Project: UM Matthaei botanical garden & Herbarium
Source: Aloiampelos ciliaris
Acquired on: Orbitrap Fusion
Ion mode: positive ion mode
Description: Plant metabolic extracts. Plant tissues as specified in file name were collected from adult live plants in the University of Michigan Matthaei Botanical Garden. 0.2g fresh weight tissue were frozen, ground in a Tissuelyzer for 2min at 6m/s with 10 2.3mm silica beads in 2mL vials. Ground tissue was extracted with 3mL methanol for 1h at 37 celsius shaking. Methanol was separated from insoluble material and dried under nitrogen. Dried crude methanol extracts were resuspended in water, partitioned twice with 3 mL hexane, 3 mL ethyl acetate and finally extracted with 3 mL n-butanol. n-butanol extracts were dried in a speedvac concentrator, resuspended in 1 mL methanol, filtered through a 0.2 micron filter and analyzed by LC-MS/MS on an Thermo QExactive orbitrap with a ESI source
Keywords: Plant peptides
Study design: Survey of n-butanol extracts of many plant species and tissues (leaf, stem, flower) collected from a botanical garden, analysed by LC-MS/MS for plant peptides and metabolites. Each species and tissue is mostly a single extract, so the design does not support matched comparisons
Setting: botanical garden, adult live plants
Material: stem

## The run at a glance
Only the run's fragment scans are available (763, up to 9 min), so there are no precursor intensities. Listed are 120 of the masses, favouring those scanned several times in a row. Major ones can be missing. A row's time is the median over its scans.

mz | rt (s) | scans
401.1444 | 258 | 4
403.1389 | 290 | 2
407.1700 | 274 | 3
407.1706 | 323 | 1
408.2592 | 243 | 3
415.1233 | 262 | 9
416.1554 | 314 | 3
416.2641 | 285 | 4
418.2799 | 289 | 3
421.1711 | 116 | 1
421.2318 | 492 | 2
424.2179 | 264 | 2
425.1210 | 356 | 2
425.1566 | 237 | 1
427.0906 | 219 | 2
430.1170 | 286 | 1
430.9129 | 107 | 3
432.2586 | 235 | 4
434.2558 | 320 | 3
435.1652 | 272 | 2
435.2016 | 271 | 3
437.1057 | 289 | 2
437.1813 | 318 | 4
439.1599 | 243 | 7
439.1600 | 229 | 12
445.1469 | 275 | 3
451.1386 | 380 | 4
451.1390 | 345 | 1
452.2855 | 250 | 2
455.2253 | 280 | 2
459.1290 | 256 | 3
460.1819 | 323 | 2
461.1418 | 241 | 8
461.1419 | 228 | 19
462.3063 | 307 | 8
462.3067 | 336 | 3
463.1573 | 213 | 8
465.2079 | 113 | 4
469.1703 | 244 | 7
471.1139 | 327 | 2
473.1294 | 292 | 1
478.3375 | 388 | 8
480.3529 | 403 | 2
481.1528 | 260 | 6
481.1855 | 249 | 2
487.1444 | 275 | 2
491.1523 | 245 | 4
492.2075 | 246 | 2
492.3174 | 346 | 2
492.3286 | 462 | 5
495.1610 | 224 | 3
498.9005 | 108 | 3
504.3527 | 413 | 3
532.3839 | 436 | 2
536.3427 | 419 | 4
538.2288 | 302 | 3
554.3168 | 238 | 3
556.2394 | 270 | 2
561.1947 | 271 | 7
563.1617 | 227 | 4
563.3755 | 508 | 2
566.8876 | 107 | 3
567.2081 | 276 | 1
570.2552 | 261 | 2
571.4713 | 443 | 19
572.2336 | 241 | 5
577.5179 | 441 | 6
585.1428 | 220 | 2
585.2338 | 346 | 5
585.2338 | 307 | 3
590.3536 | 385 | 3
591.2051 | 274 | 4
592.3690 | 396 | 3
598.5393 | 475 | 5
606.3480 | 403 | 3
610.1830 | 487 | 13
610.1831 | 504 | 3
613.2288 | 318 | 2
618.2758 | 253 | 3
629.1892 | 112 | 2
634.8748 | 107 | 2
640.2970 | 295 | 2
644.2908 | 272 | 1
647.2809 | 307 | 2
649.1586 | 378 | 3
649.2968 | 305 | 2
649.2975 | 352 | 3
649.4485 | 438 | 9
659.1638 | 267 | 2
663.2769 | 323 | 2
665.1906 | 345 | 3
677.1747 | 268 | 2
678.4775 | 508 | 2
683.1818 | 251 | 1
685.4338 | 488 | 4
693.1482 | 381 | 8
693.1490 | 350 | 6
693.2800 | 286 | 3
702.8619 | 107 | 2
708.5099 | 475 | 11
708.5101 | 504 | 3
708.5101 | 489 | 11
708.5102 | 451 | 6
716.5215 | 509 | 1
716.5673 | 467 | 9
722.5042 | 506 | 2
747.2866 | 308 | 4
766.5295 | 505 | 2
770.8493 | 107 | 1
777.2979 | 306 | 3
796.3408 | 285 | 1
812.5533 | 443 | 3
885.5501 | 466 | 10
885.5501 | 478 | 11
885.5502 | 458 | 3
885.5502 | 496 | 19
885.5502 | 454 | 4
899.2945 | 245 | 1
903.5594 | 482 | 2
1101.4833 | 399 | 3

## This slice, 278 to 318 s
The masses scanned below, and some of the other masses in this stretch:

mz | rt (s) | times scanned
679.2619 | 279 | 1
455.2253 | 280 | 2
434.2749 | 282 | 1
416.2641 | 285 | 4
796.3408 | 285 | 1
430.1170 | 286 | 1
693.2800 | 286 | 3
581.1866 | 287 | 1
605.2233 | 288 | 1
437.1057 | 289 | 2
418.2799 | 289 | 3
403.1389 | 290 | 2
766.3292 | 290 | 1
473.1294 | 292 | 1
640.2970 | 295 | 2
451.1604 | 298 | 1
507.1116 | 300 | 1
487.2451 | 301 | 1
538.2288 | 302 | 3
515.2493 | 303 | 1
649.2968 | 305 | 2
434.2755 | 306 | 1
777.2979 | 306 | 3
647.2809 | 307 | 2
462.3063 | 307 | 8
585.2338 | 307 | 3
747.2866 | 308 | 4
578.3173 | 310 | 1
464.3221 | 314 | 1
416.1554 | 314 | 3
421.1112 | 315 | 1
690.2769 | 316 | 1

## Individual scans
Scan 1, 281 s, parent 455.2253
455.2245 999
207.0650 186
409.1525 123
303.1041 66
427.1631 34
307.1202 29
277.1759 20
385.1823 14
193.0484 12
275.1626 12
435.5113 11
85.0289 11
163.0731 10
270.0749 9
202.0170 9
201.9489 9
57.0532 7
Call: Ion C21H36NaO9+, likely [M+Na]+ of C21H36O9; structure open.
Assigned peaks:
- 455.2245 C21H36NaO9+ (precursor)
- 385.1823 C17H30NaO8+ (loss of C4H6O)
- 303.1041 C11H20NaO8+
- 275.1626 C15H24NaO3+
- 207.0650 C11H11O4+
- 163.0731 C8H12NaO2+
- 85.0289 C4H5O2+

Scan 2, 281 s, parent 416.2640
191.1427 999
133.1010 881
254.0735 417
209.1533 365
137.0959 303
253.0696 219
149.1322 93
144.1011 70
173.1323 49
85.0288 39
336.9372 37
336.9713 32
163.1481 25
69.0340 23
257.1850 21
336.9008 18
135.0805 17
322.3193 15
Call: Ion C21H38NO7+, likely [M+NH4]+ of C21H34O7; structure open.
Assigned peaks:
- 209.1533 C13H21O2+
- 191.1427 C13H19O+
- 173.1323 C13H17+
- 149.1322 C11H17+
- 137.0959 C9H13O+
- 133.1010 C10H13+

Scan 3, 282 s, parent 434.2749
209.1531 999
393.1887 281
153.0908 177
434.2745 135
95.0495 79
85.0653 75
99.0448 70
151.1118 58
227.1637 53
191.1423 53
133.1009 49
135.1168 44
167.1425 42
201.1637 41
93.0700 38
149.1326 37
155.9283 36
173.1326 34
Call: Ion C21H40NO8+, likely [M+NH4]+ of C21H36O8; structure open.
Assigned peaks:
- 434.2745 C21H40NO8+ (precursor)
- 227.1637 C13H23O3+
- 209.1531 C13H21O2+
- 201.1637 C15H21+
- 191.1423 C13H19O+
- 167.1425 C11H19O+
- 153.0908 C9H13O2+
- 151.1118 C10H15O+
- 135.1168 C10H15+
- 133.1009 C10H13+
- 99.0448 C5H7O2+
- 95.0495 C6H7O+
- 85.0653 C5H9O+

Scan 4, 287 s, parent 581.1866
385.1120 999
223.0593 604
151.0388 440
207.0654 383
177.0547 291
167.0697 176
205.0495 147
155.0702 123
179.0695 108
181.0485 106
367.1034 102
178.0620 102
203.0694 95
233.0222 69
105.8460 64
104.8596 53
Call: Ion formula C27H33O14+; adduct and structure open.
Assigned peaks:
- 385.1120 C17H21O10+
- 367.1034 C17H19O9+
- 223.0593 C11H11O5+
- 207.0654 C11H11O4+
- 205.0495 C11H9O4+
- 179.0695 C10H11O3+
- 178.0620 C10H10O3+•
- 177.0547 C10H9O3+
- 167.0697 C9H11O3+
- 155.0702 C8H11O3+
- 151.0388 C8H7O3+

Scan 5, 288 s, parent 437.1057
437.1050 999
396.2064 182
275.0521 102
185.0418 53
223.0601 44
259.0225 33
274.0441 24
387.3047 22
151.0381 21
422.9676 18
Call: Best ion formula, uncertain: C18H22NaO11+.
Assigned peaks:
- 437.1050 C18H22NaO11+ (precursor)
- 275.0521 C12H12NaO6+
- 274.0441 C12H11NaO6+•
- 259.0225 C11H8NaO6+
- 223.0601 C11H11O5+
- 185.0418 C6H10NaO5+

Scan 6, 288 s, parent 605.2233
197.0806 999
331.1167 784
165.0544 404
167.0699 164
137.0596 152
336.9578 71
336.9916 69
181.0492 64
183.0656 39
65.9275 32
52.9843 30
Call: Ion C30H37O13+, likely [M+H]+ of C30H36O13; structure open.
Assigned peaks:
- 331.1167 C18H19O6+
- 197.0806 C10H13O4+
- 181.0492 C9H9O4+
- 167.0699 C9H11O3+
- 165.0544 C9H9O3+
- 137.0596 C8H9O2+

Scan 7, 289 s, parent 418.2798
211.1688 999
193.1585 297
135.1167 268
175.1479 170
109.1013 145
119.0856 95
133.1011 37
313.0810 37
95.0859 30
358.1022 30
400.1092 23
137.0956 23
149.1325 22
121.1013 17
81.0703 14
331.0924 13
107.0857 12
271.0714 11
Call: Ion C21H40NO7+, likely [M+NH4]+ of C21H36O7; structure open.
Assigned peaks:
- 211.1688 C13H23O2+
- 193.1585 C13H21O+
- 175.1479 C13H19+
- 135.1167 C10H15+
- 119.0856 C9H11+
- 109.1013 C8H13+

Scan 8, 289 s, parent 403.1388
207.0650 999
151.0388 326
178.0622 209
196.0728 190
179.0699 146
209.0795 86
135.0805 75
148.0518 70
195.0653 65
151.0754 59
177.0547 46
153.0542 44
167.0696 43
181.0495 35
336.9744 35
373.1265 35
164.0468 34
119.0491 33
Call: Ion C21H23O8+, likely [M+H]+ of C21H22O8; structure open.
Structure candidates for C21H22O8 [M+H]+, most likely first:
- COc1cc(C(=O)C(CO)Oc2c(OC)cc(C=CC=O)cc2OC)ccc1O (in silico): 0.12
- something else: 0.88
Assigned peaks:
- 207.0650 C11H11O4+
- 196.0728 C10H12O4+•
- 195.0653 C10H11O4+
- 179.0699 C10H11O3+
- 178.0622 C10H10O3+•
- 177.0547 C10H9O3+
- 167.0696 C9H11O3+
- 153.0542 C8H9O3+
- 151.0754 C9H11O2+
- 151.0388 C8H7O3+
- 135.0805 C9H11O+

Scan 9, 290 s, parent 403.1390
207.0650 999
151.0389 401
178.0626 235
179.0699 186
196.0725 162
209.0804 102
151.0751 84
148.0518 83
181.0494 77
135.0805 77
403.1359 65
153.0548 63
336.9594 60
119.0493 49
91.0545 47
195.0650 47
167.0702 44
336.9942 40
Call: Ion C21H23O8+, likely [M+H]+ of C21H22O8; structure open.
Structure candidates for C21H22O8 [M+H]+, most likely first:
- COc1cc(C(=O)C(CO)Oc2c(OC)cc(C=CC=O)cc2OC)ccc1O (in silico): 0.12
- something else: 0.88
Assigned peaks:
- 403.1359 C21H23O8+ (precursor)
- 209.0804 C11H13O4+
- 207.0650 C11H11O4+
- 196.0725 C10H12O4+•
- 195.0650 C10H11O4+
- 181.0494 C9H9O4+
- 179.0699 C10H11O3+
- 178.0626 C10H10O3+•
- 167.0702 C9H11O3+
- 153.0548 C8H9O3+
- 151.0751 C9H11O2+
- 151.0389 C8H7O3+
- 135.0805 C9H11O+
- 119.0493 C8H7O+
- 91.0545 C7H7+

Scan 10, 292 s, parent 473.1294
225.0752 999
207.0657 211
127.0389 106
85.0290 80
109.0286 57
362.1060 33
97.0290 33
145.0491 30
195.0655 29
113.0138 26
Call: Best ion formula, uncertain: C20H25O13+. This ion alone may not settle the call.
Assigned peaks:
- 225.0752 C11H13O5+
- 207.0657 C11H11O4+
- 127.0389 C6H7O3+
- 109.0286 C6H5O2+
- 85.0290 C4H5O2+

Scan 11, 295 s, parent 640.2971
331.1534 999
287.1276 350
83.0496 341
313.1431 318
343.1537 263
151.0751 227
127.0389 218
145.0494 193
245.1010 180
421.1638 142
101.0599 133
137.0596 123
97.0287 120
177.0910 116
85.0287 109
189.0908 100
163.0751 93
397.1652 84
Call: Ion C31H46NO13+, likely [M+NH4]+ of C31H42O13; structure open.
Assigned peaks:
- 343.1537 C20H23O5+
- 331.1534 C19H23O5+
- 313.1431 C19H21O4+
- 287.1276 C17H19O4+
- 245.1010 C11H17O6+
- 189.0908 C12H13O2+
- 177.0910 C11H13O2+
- 163.0751 C10H11O2+
- 151.0751 C9H11O2+
- 145.0494 C6H9O4+
- 137.0596 C8H9O2+
- 127.0389 C6H7O3+
- 101.0599 C5H9O2+
- 97.0287 C5H5O2+
- 85.0287 C4H5O2+
- 83.0496 C5H7O+

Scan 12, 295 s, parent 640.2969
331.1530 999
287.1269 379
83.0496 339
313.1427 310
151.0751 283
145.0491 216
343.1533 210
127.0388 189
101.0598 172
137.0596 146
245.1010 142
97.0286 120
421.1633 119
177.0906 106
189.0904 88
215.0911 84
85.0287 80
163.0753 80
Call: Ion C31H46NO13+, likely [M+NH4]+ of C31H42O13; structure open.
Assigned peaks:
- 343.1533 C20H23O5+
- 331.1530 C19H23O5+
- 313.1427 C19H21O4+
- 287.1269 C17H19O4+
- 245.1010 C11H17O6+
- 215.0911 C10H15O5+
- 189.0904 C12H13O2+
- 177.0906 C11H13O2+
- 163.0753 C10H11O2+
- 151.0751 C9H11O2+
- 145.0491 C6H9O4+
- 137.0596 C8H9O2+
- 127.0388 C6H7O3+
- 101.0598 C5H9O2+
- 97.0286 C5H5O2+
- 85.0287 C4H5O2+
- 83.0496 C5H7O+

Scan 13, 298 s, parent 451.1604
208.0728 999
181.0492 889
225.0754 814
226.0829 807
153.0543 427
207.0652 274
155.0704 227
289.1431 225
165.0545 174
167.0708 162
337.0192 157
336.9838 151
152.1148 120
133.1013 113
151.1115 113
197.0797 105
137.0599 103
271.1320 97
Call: Ion formula C22H27O10+; adduct and structure open.
Assigned peaks:
- 337.0192 C14H9O10+
- 289.1431 C17H21O4+
- 271.1320 C17H19O3+
- 226.0829 C11H14O5+•
- 225.0754 C11H13O5+
- 208.0728 C11H12O4+•
- 207.0652 C11H11O4+
- 181.0492 C9H9O4+
- 167.0708 C9H11O3+
- 165.0545 C9H9O3+
- 155.0704 C8H11O3+
- 153.0543 C8H9O3+
- 151.1115 C10H15O+
- 137.0599 C8H9O2+
- 133.1013 C10H13+

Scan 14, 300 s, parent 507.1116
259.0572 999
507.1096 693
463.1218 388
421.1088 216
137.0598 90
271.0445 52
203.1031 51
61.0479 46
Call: Ion C21H24NaO13+, likely [M+Na]+ of C21H24O13; structure open.
Assigned peaks:
- 507.1096 C21H24NaO13+ (precursor)
- 463.1218 C20H24NaO11+ (loss of CO2)
- 421.1088 C18H22NaO10+ (loss of C3H2O3)
- 271.0445 C11H11O8+
- 259.0572 C12H12NaO5+
- 137.0598 C8H9O2+

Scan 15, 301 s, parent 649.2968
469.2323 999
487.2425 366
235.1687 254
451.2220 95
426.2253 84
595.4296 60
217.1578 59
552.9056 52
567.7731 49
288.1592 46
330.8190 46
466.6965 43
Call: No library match. Ranked ion formulas (unconfirmed): C32H45N2O12+, score 0.12. Neutral losses: C6H10O5 to 487.2425, C6H12O6 to 469.2323.

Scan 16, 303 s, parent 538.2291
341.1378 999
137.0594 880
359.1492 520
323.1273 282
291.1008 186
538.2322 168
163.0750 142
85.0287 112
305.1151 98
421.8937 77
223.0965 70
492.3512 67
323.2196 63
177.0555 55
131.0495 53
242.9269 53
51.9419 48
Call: [M+NH4]+ of C26H32O11; a weak lead is Matairesinoside, COc1cc(CC2COC(=O)C2Cc2ccc(OC3OC(CO)C(O)C(O)C3O)c(OC)c2)ccc1O or something close to it.
Assigned peaks:
- 538.2322 C26H36NO11+ (precursor)
- 359.1492 C20H23O6+
- 341.1378 C20H21O5+
- 291.1008 C19H15O3+
- 223.0965 C12H15O4+
- 177.0555 C10H9O3+
- 163.0750 C10H11O2+
- 137.0594 C8H9O2+
- 131.0495 C9H7O+
- 85.0287 C4H5O2+

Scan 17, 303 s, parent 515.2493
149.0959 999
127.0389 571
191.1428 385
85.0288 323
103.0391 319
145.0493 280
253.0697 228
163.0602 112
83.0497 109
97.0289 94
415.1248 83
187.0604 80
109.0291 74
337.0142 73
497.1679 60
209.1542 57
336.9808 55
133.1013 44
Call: Ion C25H39O11+, likely [M+H]+ of C25H38O11; structure open. A better scan would help confirm this.
Structure candidates for C25H38O11 [M+H]+, most likely first:
- CC1=CC(=O)CC(C)(C)C1C=CC(C)OC1OC(CO)C(O)C(OC(=O)CC(C)(O)CC(=O)O)C1O (in silico): 0.09
- CC1=CC(=O)CC(C)(C)C1C=CC(C)OC1OC(COC(=O)CC(C)(O)CC(=O)O)C(O)C(O)C1O (in silico): 0.03
- something else: 0.88
Assigned peaks:
- 415.1248 C18H23O11+
- 253.0697 C12H13O6+
- 209.1542 C13H21O2+
- 191.1428 C13H19O+
- 187.0604 C8H11O5+
- 163.0602 C6H11O5+
- 149.0959 C10H13O+
- 145.0493 C6H9O4+
- 133.1013 C10H13+
- 127.0389 C6H7O3+
- 109.0291 C6H5O2+
- 103.0391 C4H7O3+
- 97.0289 C5H5O2+
- 85.0288 C4H5O2+
- 83.0497 C5H7O+

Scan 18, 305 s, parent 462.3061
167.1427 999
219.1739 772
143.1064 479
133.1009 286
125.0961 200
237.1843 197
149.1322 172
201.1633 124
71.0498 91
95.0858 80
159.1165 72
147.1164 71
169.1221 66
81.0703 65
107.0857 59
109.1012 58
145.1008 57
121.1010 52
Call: Ion C23H44NO8+, likely [M+NH4]+ of C23H40O8; structure open.
Assigned peaks:
- 237.1843 C15H25O2+
- 219.1739 C15H23O+
- 201.1633 C15H21+
- 169.1221 C10H17O2+
- 167.1427 C11H19O+
- 159.1165 C12H15+
- 149.1322 C11H17+
- 147.1164 C11H15+
- 145.1008 C11H13+
- 143.1064 C8H15O2+
- 133.1009 C10H13+
- 125.0961 C8H13O+
- 121.1010 C9H13+
- 109.1012 C8H13+
- 107.0857 C8H11+
- 95.0858 C7H11+
- 81.0703 C6H9+
- 71.0498 C4H7O+

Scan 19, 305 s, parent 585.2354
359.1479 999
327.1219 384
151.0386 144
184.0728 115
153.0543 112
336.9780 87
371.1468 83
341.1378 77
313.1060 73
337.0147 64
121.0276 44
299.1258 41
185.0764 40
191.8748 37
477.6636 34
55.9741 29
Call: Ion C31H37O11+, likely [M+H]+ of C31H36O11; structure open.
Assigned peaks:
- 359.1479 C20H23O6+
- 341.1378 C20H21O5+
- 327.1219 C19H19O5+
- 313.1060 C18H17O5+
- 153.0543 C8H9O3+
- 151.0386 C8H7O3+
- 121.0276 C7H5O2+

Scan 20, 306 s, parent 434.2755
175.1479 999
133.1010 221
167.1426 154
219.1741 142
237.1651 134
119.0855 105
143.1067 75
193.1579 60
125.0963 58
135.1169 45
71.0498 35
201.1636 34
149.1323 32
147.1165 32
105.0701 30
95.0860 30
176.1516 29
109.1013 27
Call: Ion C21H40NO8+, likely [M+NH4]+ of C21H36O8; structure open. This ion alone may not settle the call.
Assigned peaks:
- 237.1651 C18H21+
- 219.1741 C15H23O+
- 193.1579 C13H21O+
- 175.1479 C13H19+
- 167.1426 C11H19O+
- 143.1067 C8H15O2+
- 135.1169 C10H15+
- 133.1010 C10H13+
- 125.0963 C8H13O+
- 119.0855 C9H11+

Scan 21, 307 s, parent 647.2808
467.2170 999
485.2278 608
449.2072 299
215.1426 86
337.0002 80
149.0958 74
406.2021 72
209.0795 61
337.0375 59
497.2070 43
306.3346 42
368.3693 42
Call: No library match. Ranked ion formulas (unconfirmed): C32H43N2O12+, score 0.20. Neutral losses: C6H10O5 to 485.2278, C6H12O6 to 467.2170.

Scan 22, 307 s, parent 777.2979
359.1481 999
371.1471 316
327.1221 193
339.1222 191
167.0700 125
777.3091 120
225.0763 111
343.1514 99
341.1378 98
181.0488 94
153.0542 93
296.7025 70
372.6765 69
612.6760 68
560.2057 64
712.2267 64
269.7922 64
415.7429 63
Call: Best ion formula, uncertain: C36H50NaO17+. A better scan would help confirm this.
Assigned peaks:
- 371.1471 C19H24NaO6+
- 343.1514 C18H24NaO5+
- 225.0763 C11H13O5+
- 181.0488 C9H9O4+
- 167.0700 C9H11O3+
- 153.0542 C8H9O3+

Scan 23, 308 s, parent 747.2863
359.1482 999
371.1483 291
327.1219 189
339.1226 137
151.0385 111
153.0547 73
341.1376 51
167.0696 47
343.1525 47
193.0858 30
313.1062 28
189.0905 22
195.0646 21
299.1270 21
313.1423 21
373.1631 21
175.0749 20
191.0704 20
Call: Best ion formula, uncertain: C37H47O16+.
Assigned peaks:
- 371.1483 C21H23O6+
- 359.1482 C20H23O6+
- 343.1525 C20H23O5+
- 341.1376 C20H21O5+
- 339.1226 C20H19O5+
- 327.1219 C19H19O5+
- 167.0696 C9H11O3+
- 153.0547 C8H9O3+
- 151.0385 C8H7O3+

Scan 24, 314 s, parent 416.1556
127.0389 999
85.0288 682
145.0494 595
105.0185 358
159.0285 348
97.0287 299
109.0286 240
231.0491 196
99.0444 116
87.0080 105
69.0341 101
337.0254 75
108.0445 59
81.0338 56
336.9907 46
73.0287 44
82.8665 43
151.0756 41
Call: Ion C18H26NO10+, likely [M+NH4]+ of C18H22O10; structure open.
Assigned peaks:
- 231.0491 C9H11O7+
- 159.0285 C6H7O5+
- 151.0756 C9H11O2+
- 145.0494 C6H9O4+
- 127.0389 C6H7O3+
- 109.0286 C6H5O2+
- 105.0185 C3H5O4+
- 99.0444 C5H7O2+
- 97.0287 C5H5O2+
- 87.0080 C3H3O3+
- 85.0288 C4H5O2+
- 81.0338 C5H5O+
- 73.0287 C3H5O2+
- 69.0341 C4H5O+

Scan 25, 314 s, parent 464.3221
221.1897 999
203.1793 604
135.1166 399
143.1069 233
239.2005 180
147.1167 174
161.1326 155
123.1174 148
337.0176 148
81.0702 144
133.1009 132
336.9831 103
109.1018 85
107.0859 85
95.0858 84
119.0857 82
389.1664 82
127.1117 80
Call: Ion C23H46NO8+, likely [M+NH4]+ of C23H42O8; structure open.
Assigned peaks:
- 239.2005 C15H27O2+
- 221.1897 C15H25O+
- 203.1793 C15H23+
- 161.1326 C12H17+
- 147.1167 C11H15+
- 143.1069 C8H15O2+
- 135.1166 C10H15+
- 133.1009 C10H13+
- 127.1117 C8H15O+
- 123.1174 C9H15+
- 119.0857 C9H11+
- 109.1018 C8H13+
- 107.0859 C8H11+
- 95.0858 C7H11+
- 81.0702 C6H9+

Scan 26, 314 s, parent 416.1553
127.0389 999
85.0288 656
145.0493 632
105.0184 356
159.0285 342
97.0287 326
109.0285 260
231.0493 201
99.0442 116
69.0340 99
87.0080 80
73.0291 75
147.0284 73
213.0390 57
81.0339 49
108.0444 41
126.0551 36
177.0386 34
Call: Ion C18H26NO10+, likely [M+NH4]+ of C18H22O10; structure open.
Assigned peaks:
- 231.0493 C9H11O7+
- 213.0390 C9H9O6+
- 159.0285 C6H7O5+
- 147.0284 C5H7O5+
- 145.0493 C6H9O4+
- 127.0389 C6H7O3+
- 109.0285 C6H5O2+
- 105.0184 C3H5O4+
- 99.0442 C5H7O2+
- 97.0287 C5H5O2+
- 87.0080 C3H3O3+
- 85.0288 C4H5O2+
- 81.0339 C5H5O+
- 73.0291 C3H5O2+
- 69.0340 C4H5O+

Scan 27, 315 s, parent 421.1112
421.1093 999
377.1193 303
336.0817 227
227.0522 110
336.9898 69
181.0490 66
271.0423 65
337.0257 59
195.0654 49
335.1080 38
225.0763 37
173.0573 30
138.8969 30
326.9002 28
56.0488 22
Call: Appears at about the same time as scan 24, and the two masses fit one molecule, C18H22O10, as [M+NH4]+ there and [M+Na]+ here. That would make the ion C18H22NaO10+.
Assigned peaks:
- 421.1093 C18H22NaO10+ (precursor)
- 377.1193 C17H22NaO8+ (loss of CO2)
- 336.0817 C14H17NaO8+•
- 271.0423 C9H12NaO8+
- 227.0522 C8H12NaO6+
- 225.0763 C11H13O5+
- 195.0654 C10H11O4+
- 181.0490 C9H9O4+
- 173.0573 C9H10NaO2+

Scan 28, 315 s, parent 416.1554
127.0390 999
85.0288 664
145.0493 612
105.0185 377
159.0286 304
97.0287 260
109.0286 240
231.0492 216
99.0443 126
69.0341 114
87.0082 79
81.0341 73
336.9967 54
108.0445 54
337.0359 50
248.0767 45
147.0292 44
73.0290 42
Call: Ion C18H26NO10+, likely [M+NH4]+ of C18H22O10; structure open.
Assigned peaks:
- 248.0767 C9H14NO7+
- 231.0492 C9H11O7+
- 159.0286 C6H7O5+
- 147.0292 C5H7O5+
- 145.0493 C6H9O4+
- 127.0390 C6H7O3+
- 109.0286 C6H5O2+
- 105.0185 C3H5O4+
- 99.0443 C5H7O2+
- 97.0287 C5H5O2+
- 87.0082 C3H3O3+
- 85.0288 C4H5O2+
- 81.0341 C5H5O+
- 73.0290 C3H5O2+
- 69.0341 C4H5O+

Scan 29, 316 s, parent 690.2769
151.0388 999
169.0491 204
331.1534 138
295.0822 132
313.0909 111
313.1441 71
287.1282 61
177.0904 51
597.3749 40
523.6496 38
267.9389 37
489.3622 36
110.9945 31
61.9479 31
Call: Ion C34H44NO14+, likely [M+NH4]+ of C34H40O14; structure open.
Structure candidates for C34H40O14 [M+NH4]+, most likely first:
- COc1cc(C(=O)OCC2OC(OCC3c4cc(CCCO)cc(OC)c4OC3c3ccc(O)c(OC)c3)C(O)C(O)C2O)ccc1O (in silico): 0.09
- Saccharumoside A, COc1cc(C(=O)OCC2OC(Oc3ccc(C4Oc5c(OC)cc(CCCO)cc5C4CO)cc3OC)C(O)C(O)C2O)ccc1O: 0.08
- COc1cc(OC2OC(COC(=O)c3ccc(O)c(OC)c3)C(O)C(O)C2O)cc(C2Oc3c(OC)cc(CCCO)cc3C2CO)c1: 0.07
- something else: 0.76
Assigned peaks:
- 331.1534 C19H23O5+
- 313.1441 C19H21O4+
- 313.0909 C14H17O8+
- 295.0822 C14H15O7+
- 287.1282 C17H19O4+
- 177.0904 C11H13O2+
- 169.0491 C8H9O4+
- 151.0388 C8H7O3+

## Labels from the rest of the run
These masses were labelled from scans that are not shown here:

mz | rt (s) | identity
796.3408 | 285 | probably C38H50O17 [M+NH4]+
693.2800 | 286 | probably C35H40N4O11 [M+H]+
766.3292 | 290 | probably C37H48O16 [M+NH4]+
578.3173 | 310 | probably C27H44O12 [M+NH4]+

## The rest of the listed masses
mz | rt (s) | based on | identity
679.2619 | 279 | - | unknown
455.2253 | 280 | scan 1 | probably C21H36O9 [M+Na]+
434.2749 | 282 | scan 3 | probably C21H36O8 [M+NH4]+
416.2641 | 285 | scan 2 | probably C21H34O7 [M+NH4]+
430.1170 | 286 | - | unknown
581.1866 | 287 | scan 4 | C27H33O14+
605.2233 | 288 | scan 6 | probably C30H36O13 [M+H]+
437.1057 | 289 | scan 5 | tentatively C18H22NaO11+
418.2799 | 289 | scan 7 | probably C21H36O7 [M+NH4]+
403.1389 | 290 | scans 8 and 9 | probably C21H22O8 [M+H]+
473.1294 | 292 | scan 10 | tentatively C20H25O13+
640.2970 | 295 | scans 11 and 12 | probably C31H42O13 [M+NH4]+
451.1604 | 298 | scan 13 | C22H27O10+
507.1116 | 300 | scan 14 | probably C21H24O13 [M+Na]+
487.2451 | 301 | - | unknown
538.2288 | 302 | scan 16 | tentatively Matairesinoside or an isomer, C26H32O11 [M+NH4]+
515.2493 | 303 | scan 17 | probably C25H38O11 [M+H]+
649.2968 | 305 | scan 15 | unknown
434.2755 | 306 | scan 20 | probably C21H36O8 [M+NH4]+
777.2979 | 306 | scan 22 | tentatively C36H50NaO17+
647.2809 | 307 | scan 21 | unknown
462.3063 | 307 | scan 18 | probably C23H40O8 [M+NH4]+
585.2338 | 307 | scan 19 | probably C31H36O11 [M+H]+
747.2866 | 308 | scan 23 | tentatively C37H47O16+
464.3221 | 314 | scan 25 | probably C23H42O8 [M+NH4]+
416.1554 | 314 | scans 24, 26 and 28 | probably C18H22O10 [M+NH4]+
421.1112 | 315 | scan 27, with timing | probably [M+Na]+ of the molecule that gives 416.1554 (C18H22O10)
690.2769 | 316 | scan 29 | probably C34H40O14 [M+NH4]+

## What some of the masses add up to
- At 314 s, 2 masses probably come from one molecule, C18H22O10: 416.1554 [M+NH4]+ and 421.1112 [M+Na]+.